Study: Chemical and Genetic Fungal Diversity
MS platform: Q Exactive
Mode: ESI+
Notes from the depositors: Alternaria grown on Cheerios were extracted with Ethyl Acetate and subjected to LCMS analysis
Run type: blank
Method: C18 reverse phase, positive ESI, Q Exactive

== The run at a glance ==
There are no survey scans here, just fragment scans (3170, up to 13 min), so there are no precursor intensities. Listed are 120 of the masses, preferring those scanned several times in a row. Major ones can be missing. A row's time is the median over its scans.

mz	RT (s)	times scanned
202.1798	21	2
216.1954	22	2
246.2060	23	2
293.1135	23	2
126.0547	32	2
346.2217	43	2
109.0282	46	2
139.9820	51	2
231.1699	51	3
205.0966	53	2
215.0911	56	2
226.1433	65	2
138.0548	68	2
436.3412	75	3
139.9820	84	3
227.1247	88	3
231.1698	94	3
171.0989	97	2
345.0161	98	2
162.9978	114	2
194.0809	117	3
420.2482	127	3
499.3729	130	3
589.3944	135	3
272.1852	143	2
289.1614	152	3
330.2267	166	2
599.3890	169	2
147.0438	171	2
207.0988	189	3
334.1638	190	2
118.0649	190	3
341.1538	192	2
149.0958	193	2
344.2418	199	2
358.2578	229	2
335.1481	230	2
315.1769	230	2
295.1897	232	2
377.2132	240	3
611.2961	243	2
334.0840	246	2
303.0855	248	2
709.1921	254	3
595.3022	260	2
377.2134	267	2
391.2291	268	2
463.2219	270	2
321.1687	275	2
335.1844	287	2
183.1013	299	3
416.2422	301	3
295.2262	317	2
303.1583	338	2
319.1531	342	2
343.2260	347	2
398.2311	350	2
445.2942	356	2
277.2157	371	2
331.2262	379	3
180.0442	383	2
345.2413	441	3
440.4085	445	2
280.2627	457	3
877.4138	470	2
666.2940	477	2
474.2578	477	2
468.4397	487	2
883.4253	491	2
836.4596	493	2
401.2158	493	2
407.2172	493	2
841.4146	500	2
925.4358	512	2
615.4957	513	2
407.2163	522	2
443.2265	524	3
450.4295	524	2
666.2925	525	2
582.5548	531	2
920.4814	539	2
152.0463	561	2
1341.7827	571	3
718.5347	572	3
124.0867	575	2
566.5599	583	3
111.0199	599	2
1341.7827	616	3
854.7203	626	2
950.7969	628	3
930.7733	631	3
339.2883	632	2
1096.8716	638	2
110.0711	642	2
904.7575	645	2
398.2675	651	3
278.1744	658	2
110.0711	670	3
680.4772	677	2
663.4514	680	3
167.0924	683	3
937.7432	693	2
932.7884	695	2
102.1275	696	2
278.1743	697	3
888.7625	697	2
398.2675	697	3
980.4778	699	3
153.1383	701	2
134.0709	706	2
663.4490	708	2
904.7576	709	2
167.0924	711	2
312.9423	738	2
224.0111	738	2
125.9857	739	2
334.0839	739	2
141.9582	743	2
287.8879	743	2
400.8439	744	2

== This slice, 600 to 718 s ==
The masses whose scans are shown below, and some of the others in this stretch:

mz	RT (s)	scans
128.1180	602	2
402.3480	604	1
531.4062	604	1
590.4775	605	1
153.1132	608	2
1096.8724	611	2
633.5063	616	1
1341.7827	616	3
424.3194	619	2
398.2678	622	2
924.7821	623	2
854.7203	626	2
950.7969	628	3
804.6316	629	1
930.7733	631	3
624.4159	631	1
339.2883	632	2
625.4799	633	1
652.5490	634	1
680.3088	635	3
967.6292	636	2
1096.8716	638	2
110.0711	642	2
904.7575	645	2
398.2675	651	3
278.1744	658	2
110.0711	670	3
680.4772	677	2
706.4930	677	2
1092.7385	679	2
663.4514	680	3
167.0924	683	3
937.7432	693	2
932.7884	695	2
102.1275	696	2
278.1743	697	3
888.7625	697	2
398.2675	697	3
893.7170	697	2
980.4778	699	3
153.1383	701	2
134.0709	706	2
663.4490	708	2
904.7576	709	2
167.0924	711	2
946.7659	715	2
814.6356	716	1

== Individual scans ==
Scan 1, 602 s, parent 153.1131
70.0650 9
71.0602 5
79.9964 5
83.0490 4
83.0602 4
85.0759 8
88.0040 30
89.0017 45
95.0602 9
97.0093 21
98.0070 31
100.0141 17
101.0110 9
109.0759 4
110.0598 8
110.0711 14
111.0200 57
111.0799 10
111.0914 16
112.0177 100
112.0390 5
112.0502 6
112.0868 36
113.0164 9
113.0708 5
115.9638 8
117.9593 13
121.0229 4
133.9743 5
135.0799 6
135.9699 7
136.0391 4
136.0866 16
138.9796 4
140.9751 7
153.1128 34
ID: The ion is C7H13N4+. Some main peaks are unassigned, so the spectrum may be mixed.

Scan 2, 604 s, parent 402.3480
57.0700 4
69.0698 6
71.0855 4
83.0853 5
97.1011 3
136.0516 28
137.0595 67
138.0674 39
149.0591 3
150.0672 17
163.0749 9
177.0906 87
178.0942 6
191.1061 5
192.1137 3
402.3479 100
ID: Low-mass fragments fit 137.0595 C8H9O2+, 83.0853 C6H11+, 69.0698 C5H9+.

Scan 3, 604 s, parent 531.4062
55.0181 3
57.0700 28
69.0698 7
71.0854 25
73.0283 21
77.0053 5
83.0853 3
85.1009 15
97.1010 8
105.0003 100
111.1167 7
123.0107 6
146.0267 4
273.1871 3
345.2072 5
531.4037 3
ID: Likely CCCCCCCCCCCCOC(=O)CCSCCC(=O)OCCCCCCC(O)CCCCC or a close isomer (C30H58O5S, [M+H]+). (p = 0.87). Likely class: Carboxylic acids and derivatives.
Assigned peaks: 57.0700 C4H9+ | 69.0698 C5H9+ | 71.0854 C5H11+ | 73.0283 C3H5O2+ | 77.0053 C2H5OS+ | 85.1009 C6H13+ | 97.1010 C7H13+ | 105.0003 C3H5O2S+ | 111.1167 C8H15+ | 123.0107 C3H7O3S+ | 531.4037 C30H59O5S+ precursor

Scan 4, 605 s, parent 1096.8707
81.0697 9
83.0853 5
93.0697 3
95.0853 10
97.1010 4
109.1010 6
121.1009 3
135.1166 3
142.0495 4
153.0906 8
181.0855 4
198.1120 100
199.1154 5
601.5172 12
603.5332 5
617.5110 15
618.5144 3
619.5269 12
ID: Low-mass fragments fit 109.1010 C8H13+, 95.0853 C7H11+, 83.0853 C6H11+, 81.0697 C6H9+.

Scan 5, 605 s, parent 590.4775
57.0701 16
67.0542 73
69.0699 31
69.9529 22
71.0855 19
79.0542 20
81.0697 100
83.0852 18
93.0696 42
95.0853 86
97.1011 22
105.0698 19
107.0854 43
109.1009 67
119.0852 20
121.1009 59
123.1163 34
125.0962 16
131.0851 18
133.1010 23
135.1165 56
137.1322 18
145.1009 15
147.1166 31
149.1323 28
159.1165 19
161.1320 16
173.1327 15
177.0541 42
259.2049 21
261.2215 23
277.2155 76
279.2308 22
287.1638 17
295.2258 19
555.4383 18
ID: Tentative composition C36H64NO5+.
Assigned peaks: 57.0701 C4H9+ | 67.0542 C5H7+ | 69.0699 C5H9+ | 71.0855 C5H11+ | 79.0542 C6H7+ | 81.0697 C6H9+ | 83.0852 C6H11+ | 93.0696 C7H9+ | 95.0853 C7H11+ | 97.1011 C7H13+ | 105.0698 C8H9+ | 107.0854 C8H11+ | 109.1009 C8H13+ | 119.0852 C9H11+ | 121.1009 C9H13+ | 123.1163 C9H15+ | 125.0962 C8H13O+ | 131.0851 C10H11+ | 133.1010 C10H13+ | 135.1165 C10H15+ | 137.1322 C10H17+ | 145.1009 C11H13+ | 147.1166 C11H15+ | 149.1323 C11H17+ | 159.1165 C12H15+ | 161.1320 C12H17+ | 173.1327 C13H17+ | 177.0541 C10H9O3+ | 259.2049 C18H27O+ | 261.2215 C18H29O+ | 277.2155 C18H29O2+ | 279.2308 C18H31O2+ | 287.1638 C18H23O3+ | 295.2258 C18H31O3+ | 555.4383 C36H59O4+

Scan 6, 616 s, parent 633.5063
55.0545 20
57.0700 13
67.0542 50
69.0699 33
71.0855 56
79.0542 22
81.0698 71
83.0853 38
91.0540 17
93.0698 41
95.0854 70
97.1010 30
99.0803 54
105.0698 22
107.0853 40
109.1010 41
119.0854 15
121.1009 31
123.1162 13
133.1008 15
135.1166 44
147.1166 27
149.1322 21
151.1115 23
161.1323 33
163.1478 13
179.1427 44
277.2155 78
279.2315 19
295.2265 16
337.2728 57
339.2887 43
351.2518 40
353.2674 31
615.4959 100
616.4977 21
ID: The ion is C39H69O6+. (p = 0.93). Likely class: Glycerolipids.
Assigned peaks: 55.0545 C4H7+ | 57.0700 C4H9+ | 67.0542 C5H7+ | 69.0699 C5H9+ | 71.0855 C5H11+ | 79.0542 C6H7+ | 81.0698 C6H9+ | 83.0853 C6H11+ | 91.0540 C7H7+ | 93.0698 C7H9+ | 95.0854 C7H11+ | 97.1010 C7H13+ | 99.0803 C6H11O+ | 105.0698 C8H9+ | 107.0853 C8H11+ | 109.1010 C8H13+ | 119.0854 C9H11+ | 121.1009 C9H13+ | 123.1162 C9H15+ | 133.1008 C10H13+ | 135.1166 C10H15+ | 147.1166 C11H15+ | 149.1322 C11H17+ | 151.1115 C10H15O+ | 161.1323 C12H17+ | 163.1478 C12H19+ | 179.1427 C12H19O+ | 277.2155 C18H29O2+ | 279.2315 C18H31O2+ | 295.2265 C18H31O3+ | 337.2728 C21H37O3+ | 339.2887 C21H39O3+ | 351.2518 C21H35O4+ | 353.2674 C21H37O4+ | 615.4959 C39H67O5+

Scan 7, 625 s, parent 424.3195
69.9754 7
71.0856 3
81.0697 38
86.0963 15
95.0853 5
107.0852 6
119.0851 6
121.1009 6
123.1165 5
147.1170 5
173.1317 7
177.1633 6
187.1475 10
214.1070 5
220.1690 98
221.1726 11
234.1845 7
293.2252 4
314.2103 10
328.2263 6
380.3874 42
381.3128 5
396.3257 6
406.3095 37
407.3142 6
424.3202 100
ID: Ion C28H42NO2+, likely [M+H]+ of C28H41NO2; structure open. (p = 0.82).
Chance of each structure for C28H41NO2 [M+H]+: CC1=CC2C3C(C=CC4C(C)CC(C)CC43C)C(=O)C23C(=O)NC(CC(C)C)C3C1C (in silico), p=0.16 | something else, p=0.84
Assigned peaks: 81.0697 C6H9+ | 86.0963 C5H12N+ | 95.0853 C7H11+ | 107.0852 C8H11+ | 119.0851 C9H11+ | 121.1009 C9H13+ | 123.1165 C9H15+ | 147.1170 C11H15+ | 173.1317 C13H17+ | 177.1633 C13H21+ | 187.1475 C14H19+ | 220.1690 C14H22NO+ | 234.1845 C15H24NO+ | 314.2103 C20H28NO2+ | 328.2263 C21H30NO2+ | 396.3257 C27H42NO+ | 406.3095 C28H40NO+ | 424.3202 C28H42NO2+ precursor

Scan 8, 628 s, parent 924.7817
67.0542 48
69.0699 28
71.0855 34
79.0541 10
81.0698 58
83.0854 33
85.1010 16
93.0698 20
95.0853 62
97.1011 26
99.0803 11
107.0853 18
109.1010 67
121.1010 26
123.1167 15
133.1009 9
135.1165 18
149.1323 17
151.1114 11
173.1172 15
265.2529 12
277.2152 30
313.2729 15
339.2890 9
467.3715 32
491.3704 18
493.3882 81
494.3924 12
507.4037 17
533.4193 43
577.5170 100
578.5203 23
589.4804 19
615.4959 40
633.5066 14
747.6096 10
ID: Tentative composition C55H106NO9+. Another ion of the same compound would help confirm this. (p = 0.52).
Assigned peaks: 67.0542 C5H7+ | 69.0699 C5H9+ | 71.0855 C5H11+ | 79.0541 C6H7+ | 81.0698 C6H9+ | 83.0854 C6H11+ | 85.1010 C6H13+ | 93.0698 C7H9+ | 95.0853 C7H11+ | 97.1011 C7H13+ | 99.0803 C6H11O+ | 107.0853 C8H11+ | 109.1010 C8H13+ | 121.1010 C9H13+ | 123.1167 C9H15+ | 133.1009 C10H13+ | 135.1165 C10H15+ | 149.1323 C11H17+ | 151.1114 C10H15O+ | 173.1172 C9H17O3+ | 265.2529 C18H33O+ | 277.2152 C18H29O2+ | 313.2729 C19H37O3+ | 339.2890 C21H39O3+ | 467.3715 C28H51O5+ | 491.3704 C30H51O5+ | 493.3882 C30H53O5+ | 507.4037 C31H55O5+ | 577.5170 C37H69O4+

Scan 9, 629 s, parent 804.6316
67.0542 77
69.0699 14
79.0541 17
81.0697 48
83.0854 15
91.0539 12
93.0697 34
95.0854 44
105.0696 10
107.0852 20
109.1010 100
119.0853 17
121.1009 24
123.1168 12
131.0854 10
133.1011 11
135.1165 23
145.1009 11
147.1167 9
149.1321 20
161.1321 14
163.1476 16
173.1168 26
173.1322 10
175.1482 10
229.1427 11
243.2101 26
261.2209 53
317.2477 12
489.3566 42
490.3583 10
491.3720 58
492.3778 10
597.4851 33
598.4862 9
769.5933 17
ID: Tentative composition C48H86NO8+.
Assigned peaks: 67.0542 C5H7+ | 69.0699 C5H9+ | 79.0541 C6H7+ | 81.0697 C6H9+ | 83.0854 C6H11+ | 91.0539 C7H7+ | 93.0697 C7H9+ | 95.0854 C7H11+ | 105.0696 C8H9+ | 107.0852 C8H11+ | 109.1010 C8H13+ | 119.0853 C9H11+ | 121.1009 C9H13+ | 123.1168 C9H15+ | 131.0854 C10H11+ | 133.1011 C10H13+ | 135.1165 C10H15+ | 145.1009 C11H13+ | 147.1167 C11H15+ | 149.1321 C11H17+ | 161.1321 C12H17+ | 163.1476 C12H19+ | 173.1168 C9H17O3+ | 173.1322 C13H17+ | 175.1482 C13H19+ | 229.1427 C12H21O4+ | 243.2101 C18H27+ | 261.2209 C18H29O+ | 317.2477 C21H33O2+ | 489.3566 C30H49O5+ | 491.3720 C30H51O5+ | 597.4851 C39H65O4+ | 769.5933 C48H81O7+

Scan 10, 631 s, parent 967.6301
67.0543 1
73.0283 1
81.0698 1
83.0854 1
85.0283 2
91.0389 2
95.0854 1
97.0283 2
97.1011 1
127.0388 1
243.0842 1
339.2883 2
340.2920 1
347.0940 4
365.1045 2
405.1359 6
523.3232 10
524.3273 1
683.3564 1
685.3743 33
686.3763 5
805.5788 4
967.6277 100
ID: Neutral losses: C6H10O5 to 805.5788. Low-mass fragments fit 97.0283 C5H5O2+, 91.0389 C3H7O3+, 85.0283 C4H5O2+.

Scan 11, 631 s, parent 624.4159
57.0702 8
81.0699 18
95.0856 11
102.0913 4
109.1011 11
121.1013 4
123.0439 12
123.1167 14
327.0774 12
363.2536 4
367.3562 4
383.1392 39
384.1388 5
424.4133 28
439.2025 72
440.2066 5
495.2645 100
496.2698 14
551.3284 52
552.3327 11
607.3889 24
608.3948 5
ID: Tentative composition C38H59NO4P+. (p = 0.54).
Chance of each structure for C38H55O4P [M+NH4]+: CC(C)(C)c1ccc(OP(=O)(Oc2ccc(C(C)(C)C)cc2C(C)(C)C)Oc2ccc(C(C)(C)C)cc2C(C)(C)C)cc1 (in silico), p=0.13 | something else, p=0.87
Assigned peaks: 57.0702 C4H9+ | 81.0699 C6H9+ | 95.0856 C7H11+ | 109.1011 C8H13+ | 123.1167 C9H15+ | 327.0774 C18H16O4P+ | 383.1392 C22H24O4P+ | 439.2025 C26H32O4P+ | 495.2645 C30H40O4P+ | 551.3284 C34H48O4P+ | 607.3889 C38H56O4P+

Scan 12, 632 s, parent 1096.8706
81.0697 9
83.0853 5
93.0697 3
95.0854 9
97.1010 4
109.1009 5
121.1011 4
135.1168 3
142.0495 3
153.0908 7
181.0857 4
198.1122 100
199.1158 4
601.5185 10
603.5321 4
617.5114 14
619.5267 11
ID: Low-mass fragments fit 153.0908 C9H13O2+, 109.1009 C8H13+, 95.0854 C7H11+, 81.0697 C6H9+.

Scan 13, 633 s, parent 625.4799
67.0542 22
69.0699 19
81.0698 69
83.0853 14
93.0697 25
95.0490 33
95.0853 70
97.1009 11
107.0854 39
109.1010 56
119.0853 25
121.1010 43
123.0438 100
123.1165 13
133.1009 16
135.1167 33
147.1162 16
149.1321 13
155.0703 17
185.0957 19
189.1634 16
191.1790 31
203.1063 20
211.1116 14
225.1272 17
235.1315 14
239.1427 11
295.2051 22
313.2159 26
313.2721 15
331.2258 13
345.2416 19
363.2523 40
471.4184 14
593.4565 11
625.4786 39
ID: Ion C40H65O5+, likely [M+H]+ of C40H64O5; structure open. A better scan would help confirm this. (p = 0.74).
Assigned peaks: 67.0542 C5H7+ | 69.0699 C5H9+ | 81.0698 C6H9+ | 83.0853 C6H11+ | 93.0697 C7H9+ | 95.0490 C6H7O+ | 95.0853 C7H11+ | 97.1009 C7H13+ | 107.0854 C8H11+ | 109.1010 C8H13+ | 119.0853 C9H11+ | 121.1010 C9H13+ | 123.0438 C7H7O2+ | 123.1165 C9H15+ | 133.1009 C10H13+ | 135.1167 C10H15+ | 147.1162 C11H15+ | 149.1321 C11H17+ | 155.0703 C8H11O3+ | 185.0957 C13H13O+ | 189.1634 C14H21+ | 191.1790 C14H23+ | 203.1063 C13H15O2+ | 211.1116 C15H15O+ | 225.1272 C16H17O+ | 235.1315 C14H19O3+ | 239.1427 C17H19O+ | 295.2051 C21H27O+ | 313.2159 C21H29O2+ | 313.2721 C19H37O3+ | 331.2258 C21H31O3+ | 345.2416 C22H33O3+ | 363.2523 C22H35O4+ | 471.4184 C32H55O2+ | 593.4565 C39H61O4+ | 625.4786 C40H65O5+ precursor

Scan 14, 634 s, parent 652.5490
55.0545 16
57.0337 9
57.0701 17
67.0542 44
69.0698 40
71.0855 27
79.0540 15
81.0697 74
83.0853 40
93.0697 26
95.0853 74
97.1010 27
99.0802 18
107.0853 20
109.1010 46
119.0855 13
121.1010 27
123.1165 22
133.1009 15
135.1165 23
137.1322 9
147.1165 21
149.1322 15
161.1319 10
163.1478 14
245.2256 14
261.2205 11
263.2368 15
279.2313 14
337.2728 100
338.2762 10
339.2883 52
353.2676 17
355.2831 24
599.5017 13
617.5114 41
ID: Tentative composition C39H74NO6+.
Assigned peaks: 55.0545 C4H7+ | 57.0337 C3H5O+ | 57.0701 C4H9+ | 67.0542 C5H7+ | 69.0698 C5H9+ | 71.0855 C5H11+ | 79.0540 C6H7+ | 81.0697 C6H9+ | 83.0853 C6H11+ | 93.0697 C7H9+ | 95.0853 C7H11+ | 97.1010 C7H13+ | 99.0802 C6H11O+ | 107.0853 C8H11+ | 109.1010 C8H13+ | 119.0855 C9H11+ | 121.1010 C9H13+ | 123.1165 C9H15+ | 133.1009 C10H13+ | 135.1165 C10H15+ | 137.1322 C10H17+ | 147.1165 C11H15+ | 149.1322 C11H17+ | 161.1319 C12H17+ | 163.1478 C12H19+ | 245.2256 C18H29+ | 261.2205 C18H29O+ | 263.2368 C18H31O+ | 279.2313 C18H31O2+ | 337.2728 C21H37O3+ | 339.2883 C21H39O3+ | 353.2676 C21H37O4+ | 355.2831 C21H39O4+ | 599.5017 C39H67O4+ | 617.5114 C39H69O5+

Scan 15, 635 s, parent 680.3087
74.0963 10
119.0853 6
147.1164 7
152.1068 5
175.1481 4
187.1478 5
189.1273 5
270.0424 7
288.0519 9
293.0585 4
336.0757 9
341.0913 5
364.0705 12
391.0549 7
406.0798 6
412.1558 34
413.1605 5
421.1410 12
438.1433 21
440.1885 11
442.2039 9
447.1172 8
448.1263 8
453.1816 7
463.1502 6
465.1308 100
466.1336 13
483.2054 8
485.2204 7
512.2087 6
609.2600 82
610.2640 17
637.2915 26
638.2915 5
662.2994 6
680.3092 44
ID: Low-mass fragments fit 147.1164 C11H15+, 119.0853 C9H11+, 74.0963 C4H12N+.

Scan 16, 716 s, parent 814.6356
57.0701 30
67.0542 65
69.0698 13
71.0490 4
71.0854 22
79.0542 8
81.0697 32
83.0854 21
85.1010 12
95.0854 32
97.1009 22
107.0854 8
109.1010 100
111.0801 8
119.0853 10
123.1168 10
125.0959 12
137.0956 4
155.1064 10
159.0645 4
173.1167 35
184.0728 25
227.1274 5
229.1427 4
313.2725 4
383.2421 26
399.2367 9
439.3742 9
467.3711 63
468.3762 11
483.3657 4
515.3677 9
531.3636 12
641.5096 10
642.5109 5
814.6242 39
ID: Ion C46H88NO10+, likely [M+NH4]+ of C46H84O10; structure open. (p = 0.80).
Assigned peaks: 57.0701 C4H9+ | 67.0542 C5H7+ | 69.0698 C5H9+ | 71.0490 C4H7O+ | 71.0854 C5H11+ | 79.0542 C6H7+ | 81.0697 C6H9+ | 83.0854 C6H11+ | 85.1010 C6H13+ | 95.0854 C7H11+ | 97.1009 C7H13+ | 107.0854 C8H11+ | 109.1010 C8H13+ | 111.0801 C7H11O+ | 119.0853 C9H11+ | 123.1168 C9H15+ | 125.0959 C8H13O+ | 137.0956 C9H13O+ | 155.1064 C9H15O2+ | 159.0645 C7H11O4+ | 173.1167 C9H17O3+ | 227.1274 C12H19O4+ | 229.1427 C12H21O4+ | 313.2725 C19H37O3+ | 383.2421 C21H35O6+ | 399.2367 C21H35O7+ | 467.3711 C28H51O5+ | 483.3657 C28H51O6+

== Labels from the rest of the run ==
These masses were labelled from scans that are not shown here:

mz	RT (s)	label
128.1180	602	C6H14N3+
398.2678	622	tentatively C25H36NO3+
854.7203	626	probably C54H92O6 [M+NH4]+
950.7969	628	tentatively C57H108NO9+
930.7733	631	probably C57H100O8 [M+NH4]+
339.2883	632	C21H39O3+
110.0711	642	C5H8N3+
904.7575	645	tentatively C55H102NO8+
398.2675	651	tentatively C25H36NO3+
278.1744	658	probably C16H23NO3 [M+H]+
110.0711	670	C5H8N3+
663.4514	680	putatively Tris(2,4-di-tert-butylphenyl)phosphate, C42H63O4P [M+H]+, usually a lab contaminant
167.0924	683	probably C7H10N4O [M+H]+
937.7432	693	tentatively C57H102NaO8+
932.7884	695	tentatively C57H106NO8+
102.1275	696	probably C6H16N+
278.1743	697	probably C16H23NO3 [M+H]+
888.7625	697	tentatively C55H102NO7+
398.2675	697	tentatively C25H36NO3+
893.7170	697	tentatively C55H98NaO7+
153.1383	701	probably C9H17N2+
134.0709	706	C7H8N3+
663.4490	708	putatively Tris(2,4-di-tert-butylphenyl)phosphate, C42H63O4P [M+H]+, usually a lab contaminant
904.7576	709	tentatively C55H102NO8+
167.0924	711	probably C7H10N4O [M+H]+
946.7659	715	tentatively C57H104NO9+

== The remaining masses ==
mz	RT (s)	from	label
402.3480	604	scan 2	unlabelled
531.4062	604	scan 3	likely CCCCCCCCCCCCOC(=O)CCSCCC(=O)OCCCCCCC(O)CCCCC or an isomer, C30H58O5S [M+H]+, usually a lab contaminant
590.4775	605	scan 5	tentatively C36H64NO5+
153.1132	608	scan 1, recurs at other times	probably C7H13N4+ (the spectrum may be mixed) (perhaps background, or a peak's tail)
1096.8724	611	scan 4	unlabelled
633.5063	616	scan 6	C39H69O6+
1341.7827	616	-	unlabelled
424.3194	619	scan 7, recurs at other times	probably C28H41NO2 [M+H]+ (perhaps background, or a peak's tail)
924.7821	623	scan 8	tentatively C55H106NO9+
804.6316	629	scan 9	tentatively C48H86NO8+
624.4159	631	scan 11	tentatively C38H59NO4P+
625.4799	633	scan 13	probably C40H64O5 [M+H]+
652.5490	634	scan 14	tentatively C39H74NO6+
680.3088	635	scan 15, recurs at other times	unlabelled (perhaps background, or a peak's tail)
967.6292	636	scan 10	unlabelled
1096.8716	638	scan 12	unlabelled
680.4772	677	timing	probably [M+NH4]+ of the molecule that gives 663.4514 (putatively Tris(2,4-di-tert-butylphenyl)phosphate), usually a lab contaminant
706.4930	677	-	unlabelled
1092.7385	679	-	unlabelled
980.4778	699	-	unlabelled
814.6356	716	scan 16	probably C46H84O10 [M+NH4]+

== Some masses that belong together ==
- At 680 s, 2 masses probably come from one molecule, putatively Tris(2,4-di-tert-butylphenyl)phosphate (C42H63O4P), usually a lab contaminant: 663.4514 [M+H]+ and 680.4772 [M+NH4]+.